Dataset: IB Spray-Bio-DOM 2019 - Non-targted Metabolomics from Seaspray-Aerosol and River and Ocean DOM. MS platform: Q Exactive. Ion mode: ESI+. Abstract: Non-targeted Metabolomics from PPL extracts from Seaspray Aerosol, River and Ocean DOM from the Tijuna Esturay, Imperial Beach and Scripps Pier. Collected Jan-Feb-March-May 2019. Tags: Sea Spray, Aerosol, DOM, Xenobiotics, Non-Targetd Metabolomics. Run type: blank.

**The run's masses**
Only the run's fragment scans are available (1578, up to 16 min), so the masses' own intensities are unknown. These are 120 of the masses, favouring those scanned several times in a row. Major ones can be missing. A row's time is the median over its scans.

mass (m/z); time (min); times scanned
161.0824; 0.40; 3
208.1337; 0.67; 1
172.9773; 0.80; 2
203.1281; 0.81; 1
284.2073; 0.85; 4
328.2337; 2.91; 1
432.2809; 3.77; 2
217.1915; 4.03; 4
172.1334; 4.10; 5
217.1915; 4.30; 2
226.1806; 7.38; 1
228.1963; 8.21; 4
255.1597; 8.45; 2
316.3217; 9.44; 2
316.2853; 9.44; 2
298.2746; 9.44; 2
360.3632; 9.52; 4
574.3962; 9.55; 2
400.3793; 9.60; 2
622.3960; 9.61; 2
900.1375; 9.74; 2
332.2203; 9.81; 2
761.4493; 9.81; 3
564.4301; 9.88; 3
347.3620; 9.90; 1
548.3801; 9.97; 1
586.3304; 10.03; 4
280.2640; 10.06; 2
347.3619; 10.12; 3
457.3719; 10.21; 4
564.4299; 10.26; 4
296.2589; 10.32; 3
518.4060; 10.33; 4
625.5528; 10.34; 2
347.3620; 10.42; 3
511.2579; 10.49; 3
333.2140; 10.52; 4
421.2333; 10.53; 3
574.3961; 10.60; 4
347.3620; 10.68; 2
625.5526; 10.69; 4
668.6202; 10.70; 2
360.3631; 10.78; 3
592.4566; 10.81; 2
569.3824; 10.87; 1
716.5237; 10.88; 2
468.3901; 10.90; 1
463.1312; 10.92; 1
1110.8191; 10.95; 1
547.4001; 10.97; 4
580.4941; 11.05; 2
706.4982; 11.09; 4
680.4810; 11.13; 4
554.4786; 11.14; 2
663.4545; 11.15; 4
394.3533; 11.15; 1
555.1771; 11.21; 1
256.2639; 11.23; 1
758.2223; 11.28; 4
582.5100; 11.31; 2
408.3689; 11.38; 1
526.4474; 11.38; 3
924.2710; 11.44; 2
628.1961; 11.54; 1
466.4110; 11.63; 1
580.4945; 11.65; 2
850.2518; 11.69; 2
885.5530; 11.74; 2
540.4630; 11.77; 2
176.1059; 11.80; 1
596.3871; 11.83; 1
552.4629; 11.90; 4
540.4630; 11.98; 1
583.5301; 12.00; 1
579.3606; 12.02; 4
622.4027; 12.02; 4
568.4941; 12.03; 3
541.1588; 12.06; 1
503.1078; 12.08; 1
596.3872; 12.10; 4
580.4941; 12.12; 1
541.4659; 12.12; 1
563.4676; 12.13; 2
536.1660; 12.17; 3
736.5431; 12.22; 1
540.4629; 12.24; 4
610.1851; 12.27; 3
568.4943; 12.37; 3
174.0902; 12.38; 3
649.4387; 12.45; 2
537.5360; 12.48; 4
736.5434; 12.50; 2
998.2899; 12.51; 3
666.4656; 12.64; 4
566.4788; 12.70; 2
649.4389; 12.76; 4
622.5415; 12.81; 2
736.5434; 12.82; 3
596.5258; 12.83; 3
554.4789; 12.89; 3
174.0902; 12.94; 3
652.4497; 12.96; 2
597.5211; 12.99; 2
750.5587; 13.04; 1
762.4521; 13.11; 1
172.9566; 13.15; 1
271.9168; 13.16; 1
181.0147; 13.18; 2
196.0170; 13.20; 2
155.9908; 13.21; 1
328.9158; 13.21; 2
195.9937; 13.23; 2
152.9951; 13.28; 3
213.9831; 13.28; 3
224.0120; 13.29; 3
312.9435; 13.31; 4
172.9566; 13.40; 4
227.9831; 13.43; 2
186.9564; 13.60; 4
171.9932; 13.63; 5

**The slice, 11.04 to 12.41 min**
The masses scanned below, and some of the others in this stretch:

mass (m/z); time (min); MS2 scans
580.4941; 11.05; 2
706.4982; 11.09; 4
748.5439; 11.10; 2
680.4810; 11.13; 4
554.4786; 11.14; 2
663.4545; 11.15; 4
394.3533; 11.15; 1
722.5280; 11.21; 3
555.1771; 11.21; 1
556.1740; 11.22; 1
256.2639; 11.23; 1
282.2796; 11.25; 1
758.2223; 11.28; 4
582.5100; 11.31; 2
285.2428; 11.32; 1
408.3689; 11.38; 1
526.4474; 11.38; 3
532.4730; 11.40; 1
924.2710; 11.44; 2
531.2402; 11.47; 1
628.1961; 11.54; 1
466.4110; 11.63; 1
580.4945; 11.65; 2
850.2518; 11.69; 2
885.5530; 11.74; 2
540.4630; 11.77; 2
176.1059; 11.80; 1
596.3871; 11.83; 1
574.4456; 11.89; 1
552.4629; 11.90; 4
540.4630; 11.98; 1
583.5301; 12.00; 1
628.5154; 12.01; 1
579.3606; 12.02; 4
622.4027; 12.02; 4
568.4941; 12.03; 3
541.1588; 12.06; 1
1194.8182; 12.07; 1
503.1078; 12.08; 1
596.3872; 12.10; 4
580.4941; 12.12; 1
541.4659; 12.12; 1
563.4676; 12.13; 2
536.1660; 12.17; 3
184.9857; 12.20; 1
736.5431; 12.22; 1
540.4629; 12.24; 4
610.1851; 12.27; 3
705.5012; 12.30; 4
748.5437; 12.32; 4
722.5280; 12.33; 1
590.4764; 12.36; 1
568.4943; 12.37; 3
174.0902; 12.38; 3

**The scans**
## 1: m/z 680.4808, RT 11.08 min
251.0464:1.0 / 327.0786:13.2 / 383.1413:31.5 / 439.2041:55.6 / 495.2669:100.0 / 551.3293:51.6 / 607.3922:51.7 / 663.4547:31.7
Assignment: Likely Tris(2,4-di-tert-butylphenyl)phosphate, CC(C)(C)c1ccc(OP(=O)(Oc2ccc(C(C)(C)C)cc2C(C)(C)C)Oc2ccc(C(C)(C)C)cc2C(C)(C)C)c(C(C)(C)C)c1 (C42H63O4P, [M+NH4]+). Confidence 0.84.
Assigned peaks: 327.0786 = C18H16O4P+ | 383.1413 = C22H24O4P+ | 439.2041 = C26H32O4P+ | 495.2669 = C30H40O4P+ | 551.3293 = C34H48O4P+ | 607.3922 = C38H56O4P+ | 663.4547 = C42H64O4P+
Ranked candidates for C42H63O4P [M+NH4]+: Tris(2,4-di-tert-butylphenyl)phosphate, CC(C)(C)c1ccc(OP(=O)(Oc2ccc(C(C)(C)C)cc2C(C)(C)C)Oc2ccc(C(C)(C)C)cc2C(C)(C)C)c(C(C)(C)C)c1 0.84 | something else 0.16

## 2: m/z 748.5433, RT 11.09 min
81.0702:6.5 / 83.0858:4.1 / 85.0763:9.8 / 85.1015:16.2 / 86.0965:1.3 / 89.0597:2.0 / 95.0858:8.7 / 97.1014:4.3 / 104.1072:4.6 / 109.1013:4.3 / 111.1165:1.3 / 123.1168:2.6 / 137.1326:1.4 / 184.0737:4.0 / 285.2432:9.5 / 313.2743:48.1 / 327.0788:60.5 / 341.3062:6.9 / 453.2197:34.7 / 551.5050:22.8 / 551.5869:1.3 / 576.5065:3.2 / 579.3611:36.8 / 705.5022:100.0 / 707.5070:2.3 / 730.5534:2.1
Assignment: Low-mass fragments fit 95.0858 C7H11+, 85.1015 C6H13+, 85.0763 C4H9N2+, 81.0702 C6H9+.

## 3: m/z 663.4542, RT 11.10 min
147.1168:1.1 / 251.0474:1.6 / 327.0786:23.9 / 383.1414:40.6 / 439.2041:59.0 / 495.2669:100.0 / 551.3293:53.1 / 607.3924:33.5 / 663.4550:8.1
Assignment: Comes out with scan 1, and the two masses fit one molecule, C42H63O4P, as [M+NH4]+ there and [M+H]+ here. Neutral formula C42H63O4P ([M+H]+); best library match Tris(2,4-di-tert-butylphenyl)phosphate, SMILES O(c1ccc(C(C)(C)C)cc1C(C)(C)C)P(=O)(Oc1ccc(C(C)(C)C)cc1C(C)(C)C)Oc1ccc(C(C)(C)C)cc1C(C)(C)C. Class: Organic acids and derivatives / Organic phosphoric acids and derivatives.
Assigned peaks: 383.1414 = C22H24O4P+ | 439.2041 = C26H32O4P+ | 495.2669 = C30H40O4P+ | 551.3293 = C34H48O4P+ | 607.3924 = C38H56O4P+ | 663.4550 = C42H64O4P+ precursor

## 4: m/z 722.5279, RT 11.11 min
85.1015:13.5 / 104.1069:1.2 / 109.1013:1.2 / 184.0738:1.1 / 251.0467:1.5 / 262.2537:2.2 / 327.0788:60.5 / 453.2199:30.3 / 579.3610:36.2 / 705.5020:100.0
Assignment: Ion formula probably C45H73NO4P+. Confidence 0.51.
Assigned peaks: 85.1015 = C6H13+ | 327.0788 = C18H16O4P+ | 453.2199 = C27H34O4P+ | 579.3610 = C36H52O4P+ | 705.5020 = C45H70O4P+
Ranked candidates for C45H69O4P [M+NH4]+: tris(4-nonylphenyl) phosphate, CCCCCCCCCc1ccc(OP(=O)(Oc2ccc(CCCCCCCCC)cc2)Oc2ccc(CCCCCCCCC)cc2)cc1 0.20 | tris(2-nonylphenyl) phosphate, CCCCCCCCCc1ccccc1OP(=O)(Oc1ccccc1CCCCCCCCC)Oc1ccccc1CCCCCCCCC 0.05 | (3-nonylphenyl) bis(4-nonylphenyl) phosphate, CCCCCCCCCc1ccc(OP(=O)(Oc2ccc(CCCCCCCCC)cc2)Oc2cccc(CCCCCCCCC)c2)cc1 0.03 | CC(C)CCCCCCc1ccc(OP(=O)(Oc2ccc(CCCCCCC(C)C)cc2)Oc2ccc(CCCCCCC(C)C)cc2)cc1 (in silico) 0.03 | something else 0.69

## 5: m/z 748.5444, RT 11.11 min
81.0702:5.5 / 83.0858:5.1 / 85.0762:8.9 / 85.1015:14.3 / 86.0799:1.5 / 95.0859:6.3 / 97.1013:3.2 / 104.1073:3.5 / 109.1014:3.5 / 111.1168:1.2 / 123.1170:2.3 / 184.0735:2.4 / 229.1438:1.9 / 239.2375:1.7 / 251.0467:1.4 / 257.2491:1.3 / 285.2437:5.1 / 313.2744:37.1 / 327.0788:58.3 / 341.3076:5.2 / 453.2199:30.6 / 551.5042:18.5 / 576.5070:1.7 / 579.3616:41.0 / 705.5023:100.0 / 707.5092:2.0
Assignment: Low-mass fragments fit 95.0859 C7H11+, 85.1015 C6H13+, 85.0762 C4H9N2+, 83.0858 C6H11+, 81.0702 C6H9+.

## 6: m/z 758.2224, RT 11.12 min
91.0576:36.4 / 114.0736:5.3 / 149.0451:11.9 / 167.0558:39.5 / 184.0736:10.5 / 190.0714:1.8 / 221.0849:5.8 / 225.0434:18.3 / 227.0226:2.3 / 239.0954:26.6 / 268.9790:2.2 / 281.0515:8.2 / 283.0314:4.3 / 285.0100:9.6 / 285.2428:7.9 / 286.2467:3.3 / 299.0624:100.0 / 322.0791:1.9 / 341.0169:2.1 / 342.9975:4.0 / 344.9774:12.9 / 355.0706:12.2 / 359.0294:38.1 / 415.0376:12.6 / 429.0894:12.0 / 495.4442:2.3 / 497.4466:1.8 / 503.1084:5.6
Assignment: Reads as siloxane background ion. Confidence 0.95.

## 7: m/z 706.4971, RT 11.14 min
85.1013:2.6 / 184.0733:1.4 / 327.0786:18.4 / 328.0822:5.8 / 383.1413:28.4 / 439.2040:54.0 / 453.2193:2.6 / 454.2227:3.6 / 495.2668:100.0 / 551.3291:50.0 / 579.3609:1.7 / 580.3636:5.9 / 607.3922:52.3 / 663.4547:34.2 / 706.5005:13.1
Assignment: Formula candidates: C44H69NO4P+, score 0.15.

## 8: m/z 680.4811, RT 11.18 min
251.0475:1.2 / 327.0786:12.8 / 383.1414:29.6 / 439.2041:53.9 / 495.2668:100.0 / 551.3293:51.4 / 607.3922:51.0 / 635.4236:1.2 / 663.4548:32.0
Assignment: Likely Tris(2,4-di-tert-butylphenyl)phosphate, CC(C)(C)c1ccc(OP(=O)(Oc2ccc(C(C)(C)C)cc2C(C)(C)C)Oc2ccc(C(C)(C)C)cc2C(C)(C)C)c(C(C)(C)C)c1 (C42H63O4P, [M+NH4]+). Confidence 0.84. Class: Organic phosphoric acids and derivatives.
Assigned peaks: 327.0786 = C18H16O4P+ | 383.1414 = C22H24O4P+ | 439.2041 = C26H32O4P+ | 495.2668 = C30H40O4P+ | 551.3293 = C34H48O4P+ | 607.3922 = C38H56O4P+ | 663.4548 = C42H64O4P+
Ranked candidates for C42H63O4P [M+NH4]+: Tris(2,4-di-tert-butylphenyl)phosphate, CC(C)(C)c1ccc(OP(=O)(Oc2ccc(C(C)(C)C)cc2C(C)(C)C)Oc2ccc(C(C)(C)C)cc2C(C)(C)C)c(C(C)(C)C)c1 0.84 | something else 0.16

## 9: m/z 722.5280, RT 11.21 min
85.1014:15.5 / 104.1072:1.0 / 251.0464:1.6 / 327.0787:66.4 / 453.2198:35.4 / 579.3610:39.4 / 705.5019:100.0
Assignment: Ion formula probably C45H73NO4P+. Confidence 0.51.
Assigned peaks: 85.1014 = C6H13+ | 327.0787 = C18H16O4P+ | 453.2198 = C27H34O4P+ | 579.3610 = C36H52O4P+ | 705.5019 = C45H70O4P+
Ranked candidates for C45H69O4P [M+NH4]+: tris(4-nonylphenyl) phosphate, CCCCCCCCCc1ccc(OP(=O)(Oc2ccc(CCCCCCCCC)cc2)Oc2ccc(CCCCCCCCC)cc2)cc1 0.20 | tris(2-nonylphenyl) phosphate, CCCCCCCCCc1ccccc1OP(=O)(Oc1ccccc1CCCCCCCCC)Oc1ccccc1CCCCCCCCC 0.05 | (3-nonylphenyl) bis(4-nonylphenyl) phosphate, CCCCCCCCCc1ccc(OP(=O)(Oc2ccc(CCCCCCCCC)cc2)Oc2cccc(CCCCCCCCC)c2)cc1 0.03 | CC(C)CCCCCCc1ccc(OP(=O)(Oc2ccc(CCCCCCC(C)C)cc2)Oc2ccc(CCCCCCC(C)C)cc2)cc1 (in silico) 0.03 | something else 0.69

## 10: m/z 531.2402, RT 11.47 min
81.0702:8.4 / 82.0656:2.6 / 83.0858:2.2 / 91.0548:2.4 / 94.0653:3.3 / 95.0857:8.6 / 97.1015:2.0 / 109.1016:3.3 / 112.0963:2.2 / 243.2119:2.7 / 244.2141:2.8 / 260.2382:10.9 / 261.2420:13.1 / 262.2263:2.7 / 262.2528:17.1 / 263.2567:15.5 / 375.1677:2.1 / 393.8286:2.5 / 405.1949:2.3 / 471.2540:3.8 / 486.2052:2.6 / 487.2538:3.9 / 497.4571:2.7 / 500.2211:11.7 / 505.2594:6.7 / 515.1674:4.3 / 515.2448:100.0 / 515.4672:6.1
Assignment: Ion formula probably C33H31N4O3+. Another ion of the same compound would help confirm this.

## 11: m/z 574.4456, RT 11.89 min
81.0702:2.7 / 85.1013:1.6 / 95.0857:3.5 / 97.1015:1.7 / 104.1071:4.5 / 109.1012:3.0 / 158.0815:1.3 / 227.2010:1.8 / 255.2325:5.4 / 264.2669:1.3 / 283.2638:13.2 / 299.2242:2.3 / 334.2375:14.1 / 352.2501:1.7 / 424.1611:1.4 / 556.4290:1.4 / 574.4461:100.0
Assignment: Tentatively CC(C)CCCCCCCC=CCCC(=O)OC(CCCCCCCCCCC(C)C)CC(=O)NCC(=O)O or a related isomer (C33H61NO5, [M+Na]+). Confidence 0.50. Class: Carboxylic acids and derivatives. Another ion of the same compound would help confirm this.
Assigned peaks: 81.0702 = C6H9+ | 85.1013 = C6H13+ | 95.0857 = C7H11+ | 97.1015 = C7H13+ | 104.1071 = C5H14NO+ | 109.1012 = C8H13+ | 158.0815 = C7H12NO3+ | 227.2010 = C14H27O2+ | 255.2325 = C16H31O2+ | 264.2669 = C16H35NNa+ | 283.2638 = C18H35O2+ | 299.2242 = C20H29NO+• | 334.2375 = C20H32NO3+ | 574.4461 = C33H61NNaO5+ precursor

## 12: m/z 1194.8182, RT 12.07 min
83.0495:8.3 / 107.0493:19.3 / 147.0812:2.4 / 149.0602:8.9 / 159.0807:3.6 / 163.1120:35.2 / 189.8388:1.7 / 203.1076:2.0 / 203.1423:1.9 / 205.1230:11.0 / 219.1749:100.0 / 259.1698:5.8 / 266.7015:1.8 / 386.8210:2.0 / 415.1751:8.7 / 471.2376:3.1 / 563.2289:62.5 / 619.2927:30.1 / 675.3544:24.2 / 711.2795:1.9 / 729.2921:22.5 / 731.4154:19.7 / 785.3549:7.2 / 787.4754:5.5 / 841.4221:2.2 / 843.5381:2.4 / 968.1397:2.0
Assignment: Likely Antioxidant 1010, CC(C)(C)c1cc(CCC(=O)OCC(COC(=O)CCc2cc(C(C)(C)C)c(O)c(C(C)(C)C)c2)(COC(=O)CCc2cc(C(C)(C)C)c(O)c(C(C)(C)C)c2)COC(=O)CCc2cc(C(C)(C)C)c(O)c(C(C)(C)C)c2)cc(C(C)(C)C)c1O (C73H108O12, [M+NH4]+). Confidence 0.85.
Assigned peaks: 83.0495 = C5H7O+ | 107.0493 = C7H7O+ hydroxybenzyl | 149.0602 = C9H9O2+ | 163.1120 = C11H15O+ | 205.1230 = C13H17O2+ | 219.1749 = C15H23O+ from *Cc1cc(C(C)(C)C)c(O)c(C(C)(C)C)c1 | 259.1698 = C17H23O2+ | 415.1751 = C23H27O7+ | 675.3544 = C40H51O9+ | 729.2921 = C41H45O12+ | 731.4154 = C44H59O9+ | 785.3549 = C45H53O12+
Ranked candidates for C73H108O12 [M+NH4]+: Antioxidant 1010, CC(C)(C)c1cc(CCC(=O)OCC(COC(=O)CCc2cc(C(C)(C)C)c(O)c(C(C)(C)C)c2)(COC(=O)CCc2cc(C(C)(C)C)c(O)c(C(C)(C)C)c2)COC(=O)CCc2cc(C(C)(C)C)c(O)c(C(C)(C)C)c2)cc(C(C)(C)C)c1O 0.85 | something else 0.15

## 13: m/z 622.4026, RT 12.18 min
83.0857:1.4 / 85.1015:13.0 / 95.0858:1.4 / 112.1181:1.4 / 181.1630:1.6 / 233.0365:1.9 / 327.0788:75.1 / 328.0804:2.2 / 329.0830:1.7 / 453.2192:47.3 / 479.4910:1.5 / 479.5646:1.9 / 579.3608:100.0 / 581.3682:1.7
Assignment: Ion formula probably C28H62NO11S+. What was isolated is the M+2 isotope of that ion.

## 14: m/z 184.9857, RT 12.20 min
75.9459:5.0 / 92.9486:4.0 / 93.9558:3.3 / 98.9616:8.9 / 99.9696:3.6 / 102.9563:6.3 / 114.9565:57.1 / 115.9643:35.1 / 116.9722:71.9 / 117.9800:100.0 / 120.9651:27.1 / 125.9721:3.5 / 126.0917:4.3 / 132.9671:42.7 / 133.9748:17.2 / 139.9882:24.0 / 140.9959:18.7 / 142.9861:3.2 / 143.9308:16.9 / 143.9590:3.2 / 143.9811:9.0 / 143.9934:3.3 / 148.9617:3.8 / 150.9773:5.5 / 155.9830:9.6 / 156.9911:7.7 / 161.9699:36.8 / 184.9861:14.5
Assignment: Reads as inorganic or metal-containing ion. Confidence 0.80.

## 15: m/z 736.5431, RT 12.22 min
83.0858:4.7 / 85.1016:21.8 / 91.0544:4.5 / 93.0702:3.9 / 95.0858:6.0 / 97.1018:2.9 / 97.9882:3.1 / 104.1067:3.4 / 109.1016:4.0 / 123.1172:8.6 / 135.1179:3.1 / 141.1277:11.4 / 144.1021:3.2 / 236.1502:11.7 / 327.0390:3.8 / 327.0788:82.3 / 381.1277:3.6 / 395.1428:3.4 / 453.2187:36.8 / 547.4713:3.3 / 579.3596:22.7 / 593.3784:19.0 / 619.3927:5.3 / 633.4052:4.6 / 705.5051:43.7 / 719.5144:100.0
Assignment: Low-mass fragments fit 141.1277 C9H17O+, 123.1172 C9H15+, 95.0858 C7H11+, 85.1016 C6H13+.

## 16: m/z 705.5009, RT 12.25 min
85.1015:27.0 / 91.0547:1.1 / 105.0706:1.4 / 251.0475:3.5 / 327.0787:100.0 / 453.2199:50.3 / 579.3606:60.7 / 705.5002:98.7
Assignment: Ion formula probably C45H70O4P+. Confidence 0.67.
Assigned peaks: 85.1015 = C6H13+ | 327.0787 = C18H16O4P+ | 453.2199 = C27H34O4P+ | 579.3606 = C36H52O4P+ | 705.5002 = C45H70O4P+ precursor
Ranked candidates for C45H69O4P [M+H]+: tris(2-nonylphenyl) phosphate, CCCCCCCCCc1ccccc1OP(=O)(Oc1ccccc1CCCCCCCCC)Oc1ccccc1CCCCCCCCC 0.09 | tris[2-(7-methyloctyl)phenyl] phosphate, CC(C)CCCCCCc1ccccc1OP(=O)(Oc1ccccc1CCCCCCC(C)C)Oc1ccccc1CCCCCCC(C)C 0.07 | tris(4-nonylphenyl) phosphate, CCCCCCCCCc1ccc(OP(=O)(Oc2ccc(CCCCCCCCC)cc2)Oc2ccc(CCCCCCCCC)cc2)cc1 0.07 | CCCCCCC(C)(C)c1ccc(OP(=O)(Oc2ccc(C(C)(C)CCCCCC)cc2)Oc2ccc(C(C)(C)CCCCCC)cc2)cc1 (in silico) 0.04 | something else 0.73

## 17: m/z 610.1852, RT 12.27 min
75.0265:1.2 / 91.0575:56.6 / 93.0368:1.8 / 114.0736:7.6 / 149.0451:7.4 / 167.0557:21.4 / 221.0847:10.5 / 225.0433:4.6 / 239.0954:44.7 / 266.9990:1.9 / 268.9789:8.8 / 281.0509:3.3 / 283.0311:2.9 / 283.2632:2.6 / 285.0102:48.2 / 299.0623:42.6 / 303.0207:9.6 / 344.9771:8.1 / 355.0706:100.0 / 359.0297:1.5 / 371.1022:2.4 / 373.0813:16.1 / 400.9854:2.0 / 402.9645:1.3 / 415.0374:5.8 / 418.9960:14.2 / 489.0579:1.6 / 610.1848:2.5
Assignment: Reads as siloxane background ion. Confidence 0.95.

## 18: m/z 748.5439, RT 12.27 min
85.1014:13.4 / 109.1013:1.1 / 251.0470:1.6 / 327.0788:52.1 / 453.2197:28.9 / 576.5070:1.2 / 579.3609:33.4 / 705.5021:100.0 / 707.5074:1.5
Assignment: Low-mass fragments fit 85.1014 C6H13+. Formula candidates: C47H75NO4P+, score 0.17.

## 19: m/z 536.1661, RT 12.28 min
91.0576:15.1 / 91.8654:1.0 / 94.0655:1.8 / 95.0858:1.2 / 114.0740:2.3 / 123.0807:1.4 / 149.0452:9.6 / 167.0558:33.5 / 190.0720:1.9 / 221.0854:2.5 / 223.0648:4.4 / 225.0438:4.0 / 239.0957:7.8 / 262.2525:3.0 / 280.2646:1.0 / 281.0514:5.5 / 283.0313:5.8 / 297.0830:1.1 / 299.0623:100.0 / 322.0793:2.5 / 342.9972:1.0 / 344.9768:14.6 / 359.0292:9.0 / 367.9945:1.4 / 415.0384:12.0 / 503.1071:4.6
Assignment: Reads as siloxane background ion. Confidence 0.95.

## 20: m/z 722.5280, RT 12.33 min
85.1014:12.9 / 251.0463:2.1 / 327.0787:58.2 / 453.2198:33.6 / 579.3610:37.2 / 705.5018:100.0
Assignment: Ion formula probably C45H73NO4P+. Confidence 0.51.
Assigned peaks: 85.1014 = C6H13+ | 327.0787 = C18H16O4P+ | 453.2198 = C27H34O4P+ | 579.3610 = C36H52O4P+ | 705.5018 = C45H70O4P+
Ranked candidates for C45H69O4P [M+NH4]+: tris(4-nonylphenyl) phosphate, CCCCCCCCCc1ccc(OP(=O)(Oc2ccc(CCCCCCCCC)cc2)Oc2ccc(CCCCCCCCC)cc2)cc1 0.20 | tris(2-nonylphenyl) phosphate, CCCCCCCCCc1ccccc1OP(=O)(Oc1ccccc1CCCCCCCCC)Oc1ccccc1CCCCCCCCC 0.05 | (3-nonylphenyl) bis(4-nonylphenyl) phosphate, CCCCCCCCCc1ccc(OP(=O)(Oc2ccc(CCCCCCCCC)cc2)Oc2cccc(CCCCCCCCC)c2)cc1 0.03 | CC(C)CCCCCCc1ccc(OP(=O)(Oc2ccc(CCCCCCC(C)C)cc2)Oc2ccc(CCCCCCC(C)C)cc2)cc1 (in silico) 0.03 | something else 0.69

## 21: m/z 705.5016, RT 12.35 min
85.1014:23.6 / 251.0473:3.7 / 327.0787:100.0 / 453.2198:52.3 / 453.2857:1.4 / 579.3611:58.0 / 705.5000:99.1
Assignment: Ion formula probably C45H70O4P+. Confidence 0.67.
Assigned peaks: 85.1014 = C6H13+ | 327.0787 = C18H16O4P+ | 453.2198 = C27H34O4P+ | 579.3611 = C36H52O4P+ | 705.5000 = C45H70O4P+ precursor
Ranked candidates for C45H69O4P [M+H]+: tris(2-nonylphenyl) phosphate, CCCCCCCCCc1ccccc1OP(=O)(Oc1ccccc1CCCCCCCCC)Oc1ccccc1CCCCCCCCC 0.09 | tris[2-(7-methyloctyl)phenyl] phosphate, CC(C)CCCCCCc1ccccc1OP(=O)(Oc1ccccc1CCCCCCC(C)C)Oc1ccccc1CCCCCCC(C)C 0.07 | tris(4-nonylphenyl) phosphate, CCCCCCCCCc1ccc(OP(=O)(Oc2ccc(CCCCCCCCC)cc2)Oc2ccc(CCCCCCCCC)cc2)cc1 0.07 | CCCCCCC(C)(C)c1ccc(OP(=O)(Oc2ccc(C(C)(C)CCCCCC)cc2)Oc2ccc(C(C)(C)CCCCCC)cc2)cc1 (in silico) 0.04 | something else 0.73

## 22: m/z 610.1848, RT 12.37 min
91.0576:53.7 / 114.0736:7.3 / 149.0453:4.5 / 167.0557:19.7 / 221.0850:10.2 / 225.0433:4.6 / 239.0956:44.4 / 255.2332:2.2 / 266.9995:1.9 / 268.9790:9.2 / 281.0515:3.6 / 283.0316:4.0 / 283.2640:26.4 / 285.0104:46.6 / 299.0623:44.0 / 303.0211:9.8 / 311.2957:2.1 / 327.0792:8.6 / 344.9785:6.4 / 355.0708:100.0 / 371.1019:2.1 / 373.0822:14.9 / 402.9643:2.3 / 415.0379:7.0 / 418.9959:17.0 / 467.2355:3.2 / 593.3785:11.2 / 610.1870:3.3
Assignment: Reads as siloxane background ion. Confidence 0.95.

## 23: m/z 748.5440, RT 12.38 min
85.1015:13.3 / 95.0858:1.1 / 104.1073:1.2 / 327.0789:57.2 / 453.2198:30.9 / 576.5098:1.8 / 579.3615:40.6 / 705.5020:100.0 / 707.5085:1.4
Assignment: Low-mass fragments fit 85.1015 C6H13+. Formula candidates: C47H75NO4P+, score 0.17.

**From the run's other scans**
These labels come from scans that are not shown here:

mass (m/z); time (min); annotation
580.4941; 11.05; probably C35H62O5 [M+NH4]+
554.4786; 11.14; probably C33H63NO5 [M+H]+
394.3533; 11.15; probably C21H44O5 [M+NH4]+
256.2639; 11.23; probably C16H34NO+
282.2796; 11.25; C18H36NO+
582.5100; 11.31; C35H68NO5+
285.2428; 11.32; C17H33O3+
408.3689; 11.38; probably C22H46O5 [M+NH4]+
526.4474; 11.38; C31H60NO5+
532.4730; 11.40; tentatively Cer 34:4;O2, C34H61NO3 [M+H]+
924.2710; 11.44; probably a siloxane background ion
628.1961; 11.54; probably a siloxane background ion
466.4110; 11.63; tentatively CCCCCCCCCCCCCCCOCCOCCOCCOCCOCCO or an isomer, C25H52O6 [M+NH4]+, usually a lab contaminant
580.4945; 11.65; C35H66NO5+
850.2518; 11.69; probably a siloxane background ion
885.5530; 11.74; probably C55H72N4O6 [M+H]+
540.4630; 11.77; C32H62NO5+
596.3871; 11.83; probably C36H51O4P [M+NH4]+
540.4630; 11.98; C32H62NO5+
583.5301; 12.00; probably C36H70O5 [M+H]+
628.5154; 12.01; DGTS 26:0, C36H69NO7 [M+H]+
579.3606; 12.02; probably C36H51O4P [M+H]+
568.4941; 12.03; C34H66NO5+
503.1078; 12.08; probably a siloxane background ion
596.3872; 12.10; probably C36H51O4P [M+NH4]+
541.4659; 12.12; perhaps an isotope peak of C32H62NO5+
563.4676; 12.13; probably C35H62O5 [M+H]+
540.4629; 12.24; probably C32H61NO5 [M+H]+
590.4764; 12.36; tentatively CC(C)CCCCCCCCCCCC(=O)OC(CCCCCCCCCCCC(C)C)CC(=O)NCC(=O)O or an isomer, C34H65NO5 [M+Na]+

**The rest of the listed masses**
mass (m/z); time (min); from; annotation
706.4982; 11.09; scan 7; unlabelled
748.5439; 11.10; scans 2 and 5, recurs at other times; unlabelled (perhaps background, or a peak's tail)
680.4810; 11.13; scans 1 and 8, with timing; probably [M+NH4]+ of the molecule that gives 663.4545 (putatively Tris(2,4-di-tert-butylphenyl)phosphate), usually a lab contaminant
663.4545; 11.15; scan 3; putatively Tris(2,4-di-tert-butylphenyl)phosphate, C42H63O4P [M+H]+, usually a lab contaminant
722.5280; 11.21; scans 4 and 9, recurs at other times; tentatively C45H73NO4P+ (perhaps background, or a peak's tail)
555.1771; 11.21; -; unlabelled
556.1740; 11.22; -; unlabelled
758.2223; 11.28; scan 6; probably a siloxane background ion
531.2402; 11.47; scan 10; tentatively C33H31N4O3+
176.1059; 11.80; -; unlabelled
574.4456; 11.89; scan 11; tentatively CC(C)CCCCCCCC=CCCC(=O)OC(CCCCCCCCCCC(C)C)CC(=O)NCC(=O)O or an isomer, C33H61NO5 [M+Na]+
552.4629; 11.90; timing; probably [M+H]+ of the molecule that gives 574.4456 (C33H61NO5)
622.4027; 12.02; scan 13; perhaps an isotope peak of C28H62NO11S+
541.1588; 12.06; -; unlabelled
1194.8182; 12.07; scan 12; likely Antioxidant 1010, C73H108O12 [M+NH4]+, usually a lab contaminant
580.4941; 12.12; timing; probably [M+NH4]+ of the molecule that gives 563.4676 (C35H62O5)
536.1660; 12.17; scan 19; probably a siloxane background ion
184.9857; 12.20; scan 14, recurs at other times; probably an inorganic or metal-containing ion (perhaps background, or a peak's tail)
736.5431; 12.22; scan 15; unlabelled
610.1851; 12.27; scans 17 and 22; probably a siloxane background ion
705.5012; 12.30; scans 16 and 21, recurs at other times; tentatively C45H70O4P+ (perhaps background, or a peak's tail)
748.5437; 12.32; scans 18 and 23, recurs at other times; unlabelled (perhaps background, or a peak's tail)
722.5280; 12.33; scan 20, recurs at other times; tentatively C45H73NO4P+ (perhaps background, or a peak's tail)
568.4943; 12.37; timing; probably [M+H]+ of the molecule that gives 590.4764 (C34H65NO5)
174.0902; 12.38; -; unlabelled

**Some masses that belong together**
- At 11.15 min, 2 masses probably come from one molecule, putatively Tris(2,4-di-tert-butylphenyl)phosphate (C42H63O4P), usually a lab contaminant: 663.4545 [M+H]+ and 680.4810 [M+NH4]+.
- At 11.89 min, 2 masses probably come from one molecule, tentatively CC(C)CCCCCCCC=CCCC(=O)OC(CCCCCCCCCCC(C)C)CC(=O)NCC(=O)O or an isomer (C33H61NO5): 574.4456 [M+Na]+ and 552.4629 [M+H]+.
- At 12.13 min, 2 masses probably come from one molecule, C35H62O5: 563.4676 [M+H]+ and 580.4941 [M+NH4]+.
- At 12.36 min, 2 masses probably come from one molecule, tentatively CC(C)CCCCCCCCCCCC(=O)OC(CCCCCCCCCCCC(C)C)CC(=O)NCC(=O)O or an isomer (C34H65NO5): 590.4764 [M+Na]+ and 568.4943 [M+H]+.